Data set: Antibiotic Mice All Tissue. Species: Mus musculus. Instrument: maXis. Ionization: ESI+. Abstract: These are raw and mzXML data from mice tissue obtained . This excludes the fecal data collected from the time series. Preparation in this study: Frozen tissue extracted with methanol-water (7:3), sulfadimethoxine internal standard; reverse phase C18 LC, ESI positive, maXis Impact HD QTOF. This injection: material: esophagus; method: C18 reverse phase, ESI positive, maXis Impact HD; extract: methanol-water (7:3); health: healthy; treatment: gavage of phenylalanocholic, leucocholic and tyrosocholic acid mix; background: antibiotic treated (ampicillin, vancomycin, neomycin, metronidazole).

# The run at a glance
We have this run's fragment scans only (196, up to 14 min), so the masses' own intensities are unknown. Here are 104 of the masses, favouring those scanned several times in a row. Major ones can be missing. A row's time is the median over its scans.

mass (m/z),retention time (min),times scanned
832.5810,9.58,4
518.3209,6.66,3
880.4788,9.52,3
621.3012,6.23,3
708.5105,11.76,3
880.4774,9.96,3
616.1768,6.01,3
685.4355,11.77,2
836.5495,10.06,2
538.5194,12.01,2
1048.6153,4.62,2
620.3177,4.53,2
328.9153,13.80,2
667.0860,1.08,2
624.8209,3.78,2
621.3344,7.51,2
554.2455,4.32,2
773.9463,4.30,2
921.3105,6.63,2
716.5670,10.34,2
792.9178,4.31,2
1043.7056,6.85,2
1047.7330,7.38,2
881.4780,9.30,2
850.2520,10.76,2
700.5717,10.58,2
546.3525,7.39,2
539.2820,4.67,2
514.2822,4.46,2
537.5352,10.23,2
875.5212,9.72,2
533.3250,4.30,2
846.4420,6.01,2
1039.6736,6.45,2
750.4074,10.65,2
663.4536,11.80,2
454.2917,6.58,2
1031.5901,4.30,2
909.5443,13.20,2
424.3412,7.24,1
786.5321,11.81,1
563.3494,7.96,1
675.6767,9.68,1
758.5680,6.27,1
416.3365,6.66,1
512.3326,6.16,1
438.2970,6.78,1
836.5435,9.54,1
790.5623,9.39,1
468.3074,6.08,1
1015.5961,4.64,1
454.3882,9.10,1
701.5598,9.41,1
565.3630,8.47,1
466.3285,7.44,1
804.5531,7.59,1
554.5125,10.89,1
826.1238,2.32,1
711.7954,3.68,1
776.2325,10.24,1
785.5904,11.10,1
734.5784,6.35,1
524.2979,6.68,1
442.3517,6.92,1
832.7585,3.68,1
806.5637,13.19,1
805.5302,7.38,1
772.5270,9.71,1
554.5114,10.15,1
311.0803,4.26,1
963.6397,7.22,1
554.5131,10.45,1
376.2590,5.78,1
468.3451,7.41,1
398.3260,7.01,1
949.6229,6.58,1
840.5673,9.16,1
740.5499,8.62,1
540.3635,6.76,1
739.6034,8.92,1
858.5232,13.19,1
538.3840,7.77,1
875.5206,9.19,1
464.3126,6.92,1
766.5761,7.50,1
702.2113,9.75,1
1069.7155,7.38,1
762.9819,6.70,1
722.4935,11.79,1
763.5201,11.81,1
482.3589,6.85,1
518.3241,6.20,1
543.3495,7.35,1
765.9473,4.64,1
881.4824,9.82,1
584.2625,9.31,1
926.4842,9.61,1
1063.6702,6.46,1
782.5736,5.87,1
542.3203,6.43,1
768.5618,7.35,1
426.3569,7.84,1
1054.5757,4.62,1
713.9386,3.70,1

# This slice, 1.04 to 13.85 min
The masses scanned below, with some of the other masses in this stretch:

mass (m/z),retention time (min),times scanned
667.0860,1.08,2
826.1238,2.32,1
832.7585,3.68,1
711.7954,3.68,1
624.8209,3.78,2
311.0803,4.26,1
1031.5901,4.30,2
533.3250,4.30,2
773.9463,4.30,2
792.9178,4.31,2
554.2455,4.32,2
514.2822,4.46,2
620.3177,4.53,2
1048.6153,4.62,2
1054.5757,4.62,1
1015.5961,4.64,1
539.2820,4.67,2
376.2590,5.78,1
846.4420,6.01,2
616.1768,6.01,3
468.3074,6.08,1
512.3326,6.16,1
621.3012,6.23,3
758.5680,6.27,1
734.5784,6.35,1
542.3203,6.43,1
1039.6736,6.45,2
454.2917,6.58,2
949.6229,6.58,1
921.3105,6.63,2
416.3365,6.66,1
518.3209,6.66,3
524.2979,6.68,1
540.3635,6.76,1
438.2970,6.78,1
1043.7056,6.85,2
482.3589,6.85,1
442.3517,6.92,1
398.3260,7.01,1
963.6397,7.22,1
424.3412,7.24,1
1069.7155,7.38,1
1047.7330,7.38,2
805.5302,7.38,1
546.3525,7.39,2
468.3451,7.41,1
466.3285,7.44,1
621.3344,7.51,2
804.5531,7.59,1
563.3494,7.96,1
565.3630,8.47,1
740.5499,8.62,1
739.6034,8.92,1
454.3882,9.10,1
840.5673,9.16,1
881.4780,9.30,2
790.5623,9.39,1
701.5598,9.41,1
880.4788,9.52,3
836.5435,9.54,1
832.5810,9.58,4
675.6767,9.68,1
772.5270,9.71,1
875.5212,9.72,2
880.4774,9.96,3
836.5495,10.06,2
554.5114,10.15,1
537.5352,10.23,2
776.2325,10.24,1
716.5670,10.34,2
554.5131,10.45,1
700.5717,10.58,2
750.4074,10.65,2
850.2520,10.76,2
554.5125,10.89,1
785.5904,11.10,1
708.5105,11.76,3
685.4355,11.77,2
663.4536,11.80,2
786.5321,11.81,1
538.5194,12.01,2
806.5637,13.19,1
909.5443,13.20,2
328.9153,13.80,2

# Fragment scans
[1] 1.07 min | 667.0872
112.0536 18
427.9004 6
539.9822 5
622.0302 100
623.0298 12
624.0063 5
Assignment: Losses from the precursor: C2H7N to 622.0302. Formula: undetermined. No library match.

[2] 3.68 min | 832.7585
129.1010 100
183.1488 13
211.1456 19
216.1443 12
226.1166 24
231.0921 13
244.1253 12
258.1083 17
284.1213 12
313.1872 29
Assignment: Formula: undetermined. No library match.

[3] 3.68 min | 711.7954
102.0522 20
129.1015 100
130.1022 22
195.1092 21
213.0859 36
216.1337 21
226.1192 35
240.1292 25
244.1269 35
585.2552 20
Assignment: Formula: undetermined. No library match.

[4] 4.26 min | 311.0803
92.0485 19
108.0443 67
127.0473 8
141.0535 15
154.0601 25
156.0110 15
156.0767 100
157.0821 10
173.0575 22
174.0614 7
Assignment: Assigned product ions: 156.0767 C6H10N3O2+, 108.0443 C6H6NO+. Likely Sulfadimethoxine, COc1cc(NS(=O)(=O)c2ccc(N)cc2)nc(OC)n1 (C12H14N4O4S, [M+H]+). Likely class: Benzene and substituted derivatives.
Chance of each structure for C12H14N4O4S [M+H]+:
- Sulfadimethoxine, COc1cc(NS(=O)(=O)c2ccc(N)cc2)nc(OC)n1 (75%)
- Sulfadoxine, COc1ncnc(NS(=O)(=O)c2ccc(N)cc2)c1OC (8%)
- sulphamoprine, COc1cc(OC)nc(NS(=O)(=O)c2ccc(N)cc2)n1 (7%)
- other (10%)

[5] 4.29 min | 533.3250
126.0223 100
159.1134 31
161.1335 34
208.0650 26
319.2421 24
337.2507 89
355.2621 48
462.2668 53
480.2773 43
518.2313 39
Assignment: Ion C26H49N2O7S+, likely [M+NH4]+ of C26H45NO7S; structure open. Likely class: Steroids and steroid derivatives.
Chance of each structure for C26H45NO7S [M+NH4]+:
- taurohyocholic acid, CC(CCC(=O)NCCS(=O)(=O)O)C1CCC2C3C(O)C(O)C4CC(O)CCC4(C)C3CCC12C (27%)
- CC(CCC(=O)NCCS(=O)(=O)O)C1CCC2C3(O)CCC4CC(O)CCC4(C)C3CC(O)C12C (5%)
- CC(CCC(=O)NCCS(=O)(=O)O)C1CCC2(O)C3C(O)CC4CC(O)CCC4(C)C3CCC12C (4%)
- other (64%)

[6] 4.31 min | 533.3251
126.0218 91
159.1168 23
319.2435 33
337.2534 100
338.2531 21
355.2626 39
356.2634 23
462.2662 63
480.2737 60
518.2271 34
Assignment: Composition C26H49N2O7S+; not identified further.

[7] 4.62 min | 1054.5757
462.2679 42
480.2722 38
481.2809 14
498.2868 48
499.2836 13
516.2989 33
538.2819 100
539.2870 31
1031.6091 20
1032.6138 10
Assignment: Composition C52H90N2NaO14S2+; not identified further. What was isolated is the M+1 isotope of that ion.

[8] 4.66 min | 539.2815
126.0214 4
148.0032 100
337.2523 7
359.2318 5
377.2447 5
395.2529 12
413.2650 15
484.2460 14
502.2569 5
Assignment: [M+Na]+ of C26H45NO7S; probably Taurocholic acid, CC(CCC(=O)NCCS(=O)(=O)O)C1CCC2C3C(O)CC4CC(O)CCC4(C)C3CC(O)C12C or a near isomer. What was isolated is the M+1 isotope of that ion.

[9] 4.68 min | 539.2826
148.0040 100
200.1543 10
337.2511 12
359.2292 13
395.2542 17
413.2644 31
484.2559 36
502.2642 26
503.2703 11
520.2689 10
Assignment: [M+Na]+ of C26H45NO7S; probably Taurocholic acid, CC(CCC(=O)NCCS(=O)(=O)O)C1CCC2C3C(O)CC4CC(O)CCC4(C)C3CC(O)C12C or a near isomer. What was isolated is the M+1 isotope of that ion.

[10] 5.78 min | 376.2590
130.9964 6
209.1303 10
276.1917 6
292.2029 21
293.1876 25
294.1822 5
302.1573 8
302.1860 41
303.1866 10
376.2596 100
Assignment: [M+H]+ of C21H33N3O3; best candidate, uncertain: CC(C)(C)C(=O)Nc1cc(NC(=O)C(C)(C)C)cc(NC(=O)C(C)(C)C)c1. This scan alone may not settle the call.
Chance of each structure for C21H33N3O3 [M+H]+:
- CC(C)(C)C(=O)Nc1cc(NC(=O)C(C)(C)C)cc(NC(=O)C(C)(C)C)c1 (62%)
- N-[3,5-bis(2-methylbutanoylamino)phenyl]-2-methylbutanamide, CCC(C)C(=O)Nc1cc(NC(=O)C(C)CC)cc(NC(=O)C(C)CC)c1 (4%)
- other (34%)

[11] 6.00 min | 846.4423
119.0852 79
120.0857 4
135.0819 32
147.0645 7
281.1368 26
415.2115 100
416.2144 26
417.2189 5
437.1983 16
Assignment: Tentative composition C48H64NO12+. This ion alone may not settle the call.

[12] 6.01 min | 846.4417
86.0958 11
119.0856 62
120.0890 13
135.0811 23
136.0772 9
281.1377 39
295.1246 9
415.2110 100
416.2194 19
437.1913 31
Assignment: Tentative composition C48H64NO12+. This ion alone may not settle the call.

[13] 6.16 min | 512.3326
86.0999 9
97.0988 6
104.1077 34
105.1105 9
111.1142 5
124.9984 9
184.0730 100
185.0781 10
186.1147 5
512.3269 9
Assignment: Tentatively the lipid LPC 16:0;O (C24H50NO8P, [M+H]+). This scan alone may not settle the call.

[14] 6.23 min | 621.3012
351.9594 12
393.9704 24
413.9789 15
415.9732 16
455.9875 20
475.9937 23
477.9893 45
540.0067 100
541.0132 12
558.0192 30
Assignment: Tentative composition C29H50O12P+. This scan alone may not settle the call. Some main peaks are unassigned, so the spectrum may be mixed.

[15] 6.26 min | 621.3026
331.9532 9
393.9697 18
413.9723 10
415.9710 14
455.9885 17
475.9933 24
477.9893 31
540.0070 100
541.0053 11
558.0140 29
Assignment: Composition C29H50O12P+; not identified further. This scan alone may not settle the call. Some main peaks are unassigned, so the spectrum may be mixed.

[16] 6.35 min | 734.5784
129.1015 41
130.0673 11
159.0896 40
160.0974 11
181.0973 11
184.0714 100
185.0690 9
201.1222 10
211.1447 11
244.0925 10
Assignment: Tentative composition C39H81N3O7P+.

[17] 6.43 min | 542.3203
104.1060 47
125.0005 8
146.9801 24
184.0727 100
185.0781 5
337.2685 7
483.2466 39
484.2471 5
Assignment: Losses from the precursor: C3H9N to 483.2466. Assigned product ions: 483.2466 C23H41NaO7P+, 104.1060 C5H14NO+. Tentative composition C26H50NNaO7P+. Likely class: Glycerophospholipids.

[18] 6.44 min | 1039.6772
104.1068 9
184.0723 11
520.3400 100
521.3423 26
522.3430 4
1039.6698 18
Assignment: Tentative composition C52H101N2O14P2+. Some main peaks are unassigned, so the spectrum may be mixed.

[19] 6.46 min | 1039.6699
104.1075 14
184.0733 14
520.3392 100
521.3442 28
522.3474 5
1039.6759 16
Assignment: Tentative composition C52H101N2O14P2+. Some main peaks are unassigned, so the spectrum may be mixed.

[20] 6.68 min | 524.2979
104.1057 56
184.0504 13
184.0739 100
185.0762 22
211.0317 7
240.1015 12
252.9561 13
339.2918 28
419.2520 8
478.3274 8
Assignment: Composition C24H47NO9P+; not identified further.

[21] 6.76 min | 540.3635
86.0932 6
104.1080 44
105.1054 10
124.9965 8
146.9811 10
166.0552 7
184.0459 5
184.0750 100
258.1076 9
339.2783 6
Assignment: Tentative composition C26H55NO8P+. This scan alone may not settle the call.

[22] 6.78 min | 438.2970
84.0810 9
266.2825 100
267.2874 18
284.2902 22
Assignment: Composition C21H45NO6P+; not identified further.

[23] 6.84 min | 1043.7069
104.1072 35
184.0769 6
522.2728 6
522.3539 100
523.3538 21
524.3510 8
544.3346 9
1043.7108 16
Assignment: Composition C52H105N2O14P2+; not identified further. Some main peaks are unassigned, so the spectrum may be mixed.

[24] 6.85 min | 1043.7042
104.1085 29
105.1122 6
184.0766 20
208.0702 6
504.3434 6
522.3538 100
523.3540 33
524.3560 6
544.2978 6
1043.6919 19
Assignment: Composition C52H105N2O14P2+; not identified further. Some main peaks are unassigned, so the spectrum may be mixed.

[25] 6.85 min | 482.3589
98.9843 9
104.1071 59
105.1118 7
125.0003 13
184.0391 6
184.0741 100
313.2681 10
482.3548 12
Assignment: Composition C24H53NO6P+; not identified further. This ion alone may not settle the call.

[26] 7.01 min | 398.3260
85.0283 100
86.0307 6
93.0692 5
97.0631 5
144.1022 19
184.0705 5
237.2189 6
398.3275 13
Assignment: Composition C23H44NO4+; not identified further.

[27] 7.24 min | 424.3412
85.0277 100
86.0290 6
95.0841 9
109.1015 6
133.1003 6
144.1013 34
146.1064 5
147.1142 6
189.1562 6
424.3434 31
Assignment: Composition C25H46NO4+; not identified further. This scan alone may not settle the call.

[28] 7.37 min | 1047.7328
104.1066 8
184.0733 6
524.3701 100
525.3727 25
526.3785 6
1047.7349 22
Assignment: Composition C52H109N2O14P2+; not identified further. Some main peaks are unassigned, so the spectrum may be mixed.

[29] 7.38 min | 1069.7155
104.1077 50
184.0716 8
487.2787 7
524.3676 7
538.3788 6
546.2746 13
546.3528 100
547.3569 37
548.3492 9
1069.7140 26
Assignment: Tentative composition C52H108N2NaO14P2+. This ion alone may not settle the call. Some main peaks are unassigned, so the spectrum may be mixed.

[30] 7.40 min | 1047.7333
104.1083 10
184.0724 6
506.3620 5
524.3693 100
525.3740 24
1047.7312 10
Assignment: Composition C52H109N2O14P2+; not identified further. Some main peaks are unassigned, so the spectrum may be mixed.

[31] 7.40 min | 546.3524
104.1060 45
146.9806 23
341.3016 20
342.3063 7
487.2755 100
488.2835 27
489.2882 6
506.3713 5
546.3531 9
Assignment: Composition C26H54NNaO7P+; not identified further. This scan alone may not settle the call.

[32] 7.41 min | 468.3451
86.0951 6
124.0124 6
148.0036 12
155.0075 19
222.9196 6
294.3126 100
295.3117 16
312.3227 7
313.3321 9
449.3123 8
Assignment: Composition C23H51NO6P+; not identified further. This scan alone may not settle the call.

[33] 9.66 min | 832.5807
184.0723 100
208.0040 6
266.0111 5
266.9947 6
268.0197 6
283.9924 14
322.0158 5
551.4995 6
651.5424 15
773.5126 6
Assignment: Likely the lipid PC 40:7 (C48H82NO8P, [M+H]+). This scan alone may not settle the call.

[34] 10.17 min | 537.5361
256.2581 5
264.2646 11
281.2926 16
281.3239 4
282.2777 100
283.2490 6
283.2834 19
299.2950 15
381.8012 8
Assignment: Tentatively N-[2-(hexadecanoylamino)ethyl]hexadecanamide, CCCCCCCCCCCCCCCC(=O)NCCNC(=O)CCCCCCCCCCCCCCC or a related isomer (C34H68N2O2, [M+H]+). This scan alone may not settle the call.

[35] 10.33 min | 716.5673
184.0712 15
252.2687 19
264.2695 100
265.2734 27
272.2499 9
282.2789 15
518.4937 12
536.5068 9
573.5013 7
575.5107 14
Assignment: Composition C40H78NO9+; not identified further. This scan alone may not settle the call.

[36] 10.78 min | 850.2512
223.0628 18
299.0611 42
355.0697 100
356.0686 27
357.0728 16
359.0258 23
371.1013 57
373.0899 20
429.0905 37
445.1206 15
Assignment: Reads as siloxane background ion.

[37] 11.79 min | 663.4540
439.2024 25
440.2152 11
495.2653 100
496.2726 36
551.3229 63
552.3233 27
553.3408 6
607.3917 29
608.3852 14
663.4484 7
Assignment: Losses from the precursor: C4H8 to 607.3917. Peaks explained: 607.3917 C38H56O4P+, 495.2653 C30H40O4P+, 439.2024 C26H32O4P+. Likely Tris(2,4-di-tert-butylphenyl)phosphate, CC(C)(C)c1ccc(OP(=O)(Oc2ccc(C(C)(C)C)cc2C(C)(C)C)Oc2ccc(C(C)(C)C)cc2C(C)(C)C)c(C(C)(C)C)c1 (C42H63O4P, [M+H]+).
Chance of each structure for C42H63O4P [M+H]+:
- Tris(2,4-di-tert-butylphenyl)phosphate, CC(C)(C)c1ccc(OP(=O)(Oc2ccc(C(C)(C)C)cc2C(C)(C)C)Oc2ccc(C(C)(C)C)cc2C(C)(C)C)c(C(C)(C)C)c1 (83%)
- other (17%)

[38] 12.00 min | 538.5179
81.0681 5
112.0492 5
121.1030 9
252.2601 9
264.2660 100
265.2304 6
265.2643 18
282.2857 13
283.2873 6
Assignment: Composition C34H68NO3+; not identified further. This scan alone may not settle the call.

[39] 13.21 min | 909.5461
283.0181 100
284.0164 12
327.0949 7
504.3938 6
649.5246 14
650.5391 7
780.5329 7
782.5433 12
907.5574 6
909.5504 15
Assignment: Ion C47H83NaO13P+, likely [M+Na]+ of C47H83O13P; structure open.

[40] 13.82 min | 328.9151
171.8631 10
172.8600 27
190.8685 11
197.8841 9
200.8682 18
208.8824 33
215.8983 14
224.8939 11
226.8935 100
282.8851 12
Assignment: Reads as inorganic or metal-containing ion.

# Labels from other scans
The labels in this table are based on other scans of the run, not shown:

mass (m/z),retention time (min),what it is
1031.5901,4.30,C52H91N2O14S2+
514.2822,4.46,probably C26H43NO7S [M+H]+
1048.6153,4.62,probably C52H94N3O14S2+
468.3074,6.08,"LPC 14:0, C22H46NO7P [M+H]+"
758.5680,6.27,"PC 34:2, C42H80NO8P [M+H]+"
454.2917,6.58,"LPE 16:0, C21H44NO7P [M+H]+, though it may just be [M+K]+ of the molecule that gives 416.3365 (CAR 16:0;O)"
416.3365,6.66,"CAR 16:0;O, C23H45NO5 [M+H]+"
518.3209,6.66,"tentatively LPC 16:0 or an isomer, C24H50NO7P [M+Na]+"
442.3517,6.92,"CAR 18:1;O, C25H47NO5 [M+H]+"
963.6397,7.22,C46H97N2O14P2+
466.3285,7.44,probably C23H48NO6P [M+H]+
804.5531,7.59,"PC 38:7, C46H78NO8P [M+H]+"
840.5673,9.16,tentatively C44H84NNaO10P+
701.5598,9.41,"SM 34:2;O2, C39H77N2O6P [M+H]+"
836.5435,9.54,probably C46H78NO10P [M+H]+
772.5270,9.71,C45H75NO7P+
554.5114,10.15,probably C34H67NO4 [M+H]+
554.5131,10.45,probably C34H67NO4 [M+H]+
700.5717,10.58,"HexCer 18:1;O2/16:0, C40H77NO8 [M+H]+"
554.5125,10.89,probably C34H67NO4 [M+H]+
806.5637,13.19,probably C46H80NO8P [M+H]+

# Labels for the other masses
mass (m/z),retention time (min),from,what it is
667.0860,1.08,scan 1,unknown
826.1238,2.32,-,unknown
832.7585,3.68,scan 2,unknown
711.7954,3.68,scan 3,unknown
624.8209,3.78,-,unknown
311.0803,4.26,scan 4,"likely Sulfadimethoxine, C12H14N4O4S [M+H]+, often an added standard"
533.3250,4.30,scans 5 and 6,probably C26H45NO7S [M+NH4]+
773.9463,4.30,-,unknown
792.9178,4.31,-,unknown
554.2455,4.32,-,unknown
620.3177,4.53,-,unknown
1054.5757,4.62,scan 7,perhaps an isotope peak of C52H90N2NaO14S2+
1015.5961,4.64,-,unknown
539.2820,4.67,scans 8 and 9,perhaps an isotope peak of C26H45NNaO7S+
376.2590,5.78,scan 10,"tentatively CC(C)(C)C(=O)Nc1cc(NC(=O)C(C)(C)C)cc(NC(=O)C(C)(C)C)c1, C21H33N3O3 [M+H]+, usually a lab contaminant"
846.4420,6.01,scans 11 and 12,tentatively C48H64NO12+
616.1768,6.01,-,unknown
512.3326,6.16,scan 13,"tentatively LPC 16:0;O, C24H50NO8P [M+H]+"
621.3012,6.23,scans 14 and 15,tentatively C29H50O12P+ (the spectrum may be mixed)
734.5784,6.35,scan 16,tentatively C39H81N3O7P+
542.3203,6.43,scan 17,tentatively C26H50NNaO7P+
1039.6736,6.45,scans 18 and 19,tentatively C52H101N2O14P2+ (the spectrum may be mixed)
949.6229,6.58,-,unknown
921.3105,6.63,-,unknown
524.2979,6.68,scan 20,probably C24H47NO9P+
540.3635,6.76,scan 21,tentatively C26H55NO8P+
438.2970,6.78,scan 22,probably C21H45NO6P+
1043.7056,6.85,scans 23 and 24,probably C52H105N2O14P2+ (the spectrum may be mixed)
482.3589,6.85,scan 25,probably C24H53NO6P+
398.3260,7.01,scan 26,C23H44NO4+
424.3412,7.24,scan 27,probably C25H46NO4+
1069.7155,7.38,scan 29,tentatively C52H108N2NaO14P2+ (the spectrum may be mixed)
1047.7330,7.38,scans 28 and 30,probably C52H109N2O14P2+ (the spectrum may be mixed)
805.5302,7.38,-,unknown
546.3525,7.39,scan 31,probably C26H54NNaO7P+
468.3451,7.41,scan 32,probably C23H51NO6P+
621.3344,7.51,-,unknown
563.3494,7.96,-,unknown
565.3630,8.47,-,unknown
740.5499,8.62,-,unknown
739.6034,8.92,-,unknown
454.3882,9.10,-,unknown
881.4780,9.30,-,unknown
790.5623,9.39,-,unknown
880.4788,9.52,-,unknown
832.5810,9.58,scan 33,"likely PC 40:7, C48H82NO8P [M+H]+"
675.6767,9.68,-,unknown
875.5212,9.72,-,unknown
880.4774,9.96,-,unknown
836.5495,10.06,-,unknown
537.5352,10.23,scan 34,"tentatively N-[2-(hexadecanoylamino)ethyl]hexadecanamide or an isomer, C34H68N2O2 [M+H]+, usually a lab contaminant"
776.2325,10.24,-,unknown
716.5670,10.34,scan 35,probably C40H78NO9+
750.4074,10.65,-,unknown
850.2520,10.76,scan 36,probably a siloxane background ion
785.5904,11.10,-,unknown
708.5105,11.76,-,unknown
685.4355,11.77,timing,"probably [M+Na]+ of the molecule that gives 663.4536 (likely Tris(2,4-di-tert-butylphenyl)phosphate), usually a lab contaminant"
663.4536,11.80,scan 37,"likely Tris(2,4-di-tert-butylphenyl)phosphate, C42H63O4P [M+H]+, usually a lab contaminant"
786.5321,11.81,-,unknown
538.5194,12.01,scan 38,probably C34H68NO3+
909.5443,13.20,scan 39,probably C47H83O13P [M+Na]+
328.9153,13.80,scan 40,probably an inorganic or metal-containing ion

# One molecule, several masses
- At 11.80 min, 2 masses probably come from one molecule, likely Tris(2,4-di-tert-butylphenyl)phosphate (C42H63O4P), usually a lab contaminant: 663.4536 [M+H]+ and 685.4355 [M+Na]+.